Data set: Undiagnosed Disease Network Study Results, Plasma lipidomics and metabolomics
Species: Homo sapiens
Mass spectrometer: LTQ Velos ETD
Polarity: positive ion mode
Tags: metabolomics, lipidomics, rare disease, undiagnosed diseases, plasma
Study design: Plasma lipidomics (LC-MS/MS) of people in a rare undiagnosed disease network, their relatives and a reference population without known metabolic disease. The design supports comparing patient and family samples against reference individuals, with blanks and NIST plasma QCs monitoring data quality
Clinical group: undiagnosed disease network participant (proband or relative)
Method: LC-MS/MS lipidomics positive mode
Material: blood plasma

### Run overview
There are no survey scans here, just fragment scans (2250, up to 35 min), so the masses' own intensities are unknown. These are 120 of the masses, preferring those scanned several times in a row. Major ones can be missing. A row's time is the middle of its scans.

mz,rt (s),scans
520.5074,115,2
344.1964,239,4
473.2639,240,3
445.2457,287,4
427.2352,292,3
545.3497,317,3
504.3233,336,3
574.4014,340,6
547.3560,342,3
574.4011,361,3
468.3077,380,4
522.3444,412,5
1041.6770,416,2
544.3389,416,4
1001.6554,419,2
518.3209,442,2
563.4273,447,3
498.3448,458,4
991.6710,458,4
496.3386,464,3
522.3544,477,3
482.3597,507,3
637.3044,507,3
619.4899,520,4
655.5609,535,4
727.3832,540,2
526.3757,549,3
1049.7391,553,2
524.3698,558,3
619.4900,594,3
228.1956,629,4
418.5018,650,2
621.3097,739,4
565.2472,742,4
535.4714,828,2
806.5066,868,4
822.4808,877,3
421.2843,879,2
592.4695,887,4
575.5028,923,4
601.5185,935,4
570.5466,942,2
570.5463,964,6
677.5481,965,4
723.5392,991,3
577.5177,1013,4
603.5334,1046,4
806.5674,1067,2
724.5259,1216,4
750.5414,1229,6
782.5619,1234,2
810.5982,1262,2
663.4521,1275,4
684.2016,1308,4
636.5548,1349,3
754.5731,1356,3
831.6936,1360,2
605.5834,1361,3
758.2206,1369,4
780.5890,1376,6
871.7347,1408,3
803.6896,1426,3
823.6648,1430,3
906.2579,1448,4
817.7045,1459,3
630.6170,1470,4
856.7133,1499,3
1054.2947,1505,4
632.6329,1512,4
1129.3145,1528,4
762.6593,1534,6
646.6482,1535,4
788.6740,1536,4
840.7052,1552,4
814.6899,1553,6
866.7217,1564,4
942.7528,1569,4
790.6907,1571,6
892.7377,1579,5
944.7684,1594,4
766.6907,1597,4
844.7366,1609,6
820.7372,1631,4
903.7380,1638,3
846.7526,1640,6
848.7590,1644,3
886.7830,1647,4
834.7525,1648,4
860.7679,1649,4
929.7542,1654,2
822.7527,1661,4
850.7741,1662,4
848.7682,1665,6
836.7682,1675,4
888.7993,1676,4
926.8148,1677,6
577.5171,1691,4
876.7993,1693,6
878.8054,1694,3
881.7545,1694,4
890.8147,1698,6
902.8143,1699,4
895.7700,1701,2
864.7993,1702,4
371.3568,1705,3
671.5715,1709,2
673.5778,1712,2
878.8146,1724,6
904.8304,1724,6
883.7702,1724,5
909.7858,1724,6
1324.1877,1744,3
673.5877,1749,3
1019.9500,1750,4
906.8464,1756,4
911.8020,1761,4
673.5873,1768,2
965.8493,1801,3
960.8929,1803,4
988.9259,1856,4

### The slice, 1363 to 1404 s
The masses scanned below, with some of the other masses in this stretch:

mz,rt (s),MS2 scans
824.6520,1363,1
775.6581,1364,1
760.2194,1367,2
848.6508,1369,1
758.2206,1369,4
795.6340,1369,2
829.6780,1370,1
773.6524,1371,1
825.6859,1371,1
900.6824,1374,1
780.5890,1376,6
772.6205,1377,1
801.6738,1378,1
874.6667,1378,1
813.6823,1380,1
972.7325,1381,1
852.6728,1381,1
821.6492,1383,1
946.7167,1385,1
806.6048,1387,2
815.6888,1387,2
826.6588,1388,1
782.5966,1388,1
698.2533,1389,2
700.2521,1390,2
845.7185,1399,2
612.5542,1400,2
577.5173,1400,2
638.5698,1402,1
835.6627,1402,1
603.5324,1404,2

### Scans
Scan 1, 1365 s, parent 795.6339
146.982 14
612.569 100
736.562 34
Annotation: Ion C44H89N2NaO6P+, likely [M+Na]+ of C44H89N2O6P; structure open. Class: Sphingolipids.
Annotated peaks:
- 146.982 = C2H5NaO4P+
- 736.562 = C41H80NNaO6P+ (loss of C3H9N)

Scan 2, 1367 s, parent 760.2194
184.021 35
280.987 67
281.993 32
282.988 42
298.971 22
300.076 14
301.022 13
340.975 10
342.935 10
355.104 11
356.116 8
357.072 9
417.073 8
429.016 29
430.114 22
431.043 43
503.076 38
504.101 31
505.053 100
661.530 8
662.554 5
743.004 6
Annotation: Likely siloxane background ion. This scan alone may not settle the call.

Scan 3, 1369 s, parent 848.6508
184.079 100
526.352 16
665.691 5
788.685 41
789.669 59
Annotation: Tentative composition C50H91NO7P+. This scan alone may not settle the call. Much of the strong signal is not assigned to this ion.

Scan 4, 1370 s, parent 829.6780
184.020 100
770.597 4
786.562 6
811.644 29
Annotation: Tentative composition C47H94N2O7P+. This scan alone may not settle the call.

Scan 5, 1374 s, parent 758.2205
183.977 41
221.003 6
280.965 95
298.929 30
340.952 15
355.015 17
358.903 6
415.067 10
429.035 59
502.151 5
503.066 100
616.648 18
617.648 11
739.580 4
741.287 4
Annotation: Likely siloxane background ion. This scan alone may not settle the call.

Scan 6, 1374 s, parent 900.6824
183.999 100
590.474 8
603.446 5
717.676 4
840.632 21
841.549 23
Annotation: Tentative composition C54H95NO7P+. This scan alone may not settle the call.

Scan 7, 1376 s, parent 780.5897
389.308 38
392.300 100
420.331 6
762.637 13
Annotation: Tentative composition C45H83NO7P+.

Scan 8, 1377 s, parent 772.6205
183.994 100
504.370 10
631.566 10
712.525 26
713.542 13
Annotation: Tentative composition C44H87NO7P+. This scan alone may not settle the call.

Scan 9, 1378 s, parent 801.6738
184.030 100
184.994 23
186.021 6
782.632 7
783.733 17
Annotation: Tentative composition C46H92N2O6P+. What was isolated is the M+2 isotope of that ion.

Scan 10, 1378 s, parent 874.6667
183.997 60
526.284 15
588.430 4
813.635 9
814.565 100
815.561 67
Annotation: Tentative composition C52H93NO7P+. This scan alone may not settle the call. Much of the strong signal is not assigned to this ion.

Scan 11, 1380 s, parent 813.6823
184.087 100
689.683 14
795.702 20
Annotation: Likely the lipid SM 42:2;O2 (C47H93N2O6P, [M+H]+). This scan alone may not settle the call.

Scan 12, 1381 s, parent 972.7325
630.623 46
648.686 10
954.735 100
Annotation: Tentative composition C54H102NO13+. This scan alone may not settle the call.

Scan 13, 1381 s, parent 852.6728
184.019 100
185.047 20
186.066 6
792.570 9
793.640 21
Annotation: Tentative composition C50H93NO7P+. What was isolated is the M+2 isotope of that ion.

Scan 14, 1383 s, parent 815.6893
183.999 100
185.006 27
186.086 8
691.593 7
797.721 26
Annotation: Tentative composition C47H94N2O6P+. What was isolated is the M+2 isotope of that ion.

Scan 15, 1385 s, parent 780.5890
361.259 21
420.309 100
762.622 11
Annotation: Tentative composition C45H83NO7P+.

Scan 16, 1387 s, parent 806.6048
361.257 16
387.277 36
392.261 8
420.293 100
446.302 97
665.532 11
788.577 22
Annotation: The ion is C47H85NO7P+. Class: Glycerophospholipids. This scan alone may not settle the call.
Annotated peaks:
- 387.277 = C24H37NO3+•
- 446.302 = C23H45NO5P+

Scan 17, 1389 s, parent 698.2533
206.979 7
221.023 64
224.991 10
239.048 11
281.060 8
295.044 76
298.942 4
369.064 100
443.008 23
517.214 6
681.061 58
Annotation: Likely siloxane background ion. This scan alone may not settle the call.

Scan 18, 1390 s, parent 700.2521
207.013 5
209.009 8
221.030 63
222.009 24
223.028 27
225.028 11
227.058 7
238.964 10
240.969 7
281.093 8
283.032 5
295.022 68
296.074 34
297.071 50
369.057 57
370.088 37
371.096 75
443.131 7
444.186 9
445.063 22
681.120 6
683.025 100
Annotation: Likely siloxane background ion. This scan alone may not settle the call.

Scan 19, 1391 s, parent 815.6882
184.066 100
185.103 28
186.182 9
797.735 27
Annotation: Tentative composition C47H94N2O6P+. What was isolated is the M+2 isotope of that ion.

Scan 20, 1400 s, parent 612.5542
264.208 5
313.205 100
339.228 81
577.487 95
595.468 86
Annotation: Tentative composition C37H74NO5+. Much of the strong signal is not assigned to this ion.

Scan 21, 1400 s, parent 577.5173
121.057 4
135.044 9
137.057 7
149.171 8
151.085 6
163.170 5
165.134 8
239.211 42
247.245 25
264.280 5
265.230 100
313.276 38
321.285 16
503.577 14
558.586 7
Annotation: The ion is C37H69O4+. This scan alone may not settle the call.

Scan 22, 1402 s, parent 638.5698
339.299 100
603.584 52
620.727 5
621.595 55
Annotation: Tentative composition C39H76NO5+. Much of the strong signal is not assigned to this ion.

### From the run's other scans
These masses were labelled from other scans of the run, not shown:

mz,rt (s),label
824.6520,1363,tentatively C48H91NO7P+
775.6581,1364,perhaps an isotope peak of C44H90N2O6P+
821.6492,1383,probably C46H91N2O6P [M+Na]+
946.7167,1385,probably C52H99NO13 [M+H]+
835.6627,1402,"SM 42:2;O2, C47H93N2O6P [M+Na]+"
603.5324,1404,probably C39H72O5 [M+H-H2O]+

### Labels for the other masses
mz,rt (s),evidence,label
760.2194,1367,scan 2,probably a siloxane background ion
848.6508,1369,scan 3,tentatively C50H91NO7P+ (the spectrum may be mixed)
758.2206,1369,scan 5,probably a siloxane background ion
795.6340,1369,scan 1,probably C44H89N2O6P [M+Na]+
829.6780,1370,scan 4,tentatively C47H94N2O7P+
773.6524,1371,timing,probably [M+H]+ of the molecule that gives 795.6340 (C44H89N2O6P)
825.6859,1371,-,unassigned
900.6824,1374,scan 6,tentatively C54H95NO7P+
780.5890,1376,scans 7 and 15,tentatively C45H83NO7P+
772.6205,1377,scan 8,tentatively C44H87NO7P+
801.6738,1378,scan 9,perhaps an isotope peak of C46H92N2O6P+
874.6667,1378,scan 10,tentatively C52H93NO7P+ (the spectrum may be mixed)
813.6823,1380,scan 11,"likely SM 42:2;O2, C47H93N2O6P [M+H]+"
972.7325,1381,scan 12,tentatively C54H102NO13+
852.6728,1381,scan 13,perhaps an isotope peak of C50H93NO7P+
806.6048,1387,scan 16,probably C47H85NO7P+
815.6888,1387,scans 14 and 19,perhaps an isotope peak of C47H94N2O6P+
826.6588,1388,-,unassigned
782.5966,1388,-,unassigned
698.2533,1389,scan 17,probably a siloxane background ion
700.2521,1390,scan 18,probably a siloxane background ion
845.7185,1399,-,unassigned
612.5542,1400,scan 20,tentatively C37H74NO5+ (the spectrum may be mixed)
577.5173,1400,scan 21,probably C37H69O4+
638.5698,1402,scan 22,tentatively C39H76NO5+ (the spectrum may be mixed)

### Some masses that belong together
- At 1369 s, 2 masses probably come from one molecule, C44H89N2O6P: 795.6340 [M+Na]+ and 773.6524 [M+H]+.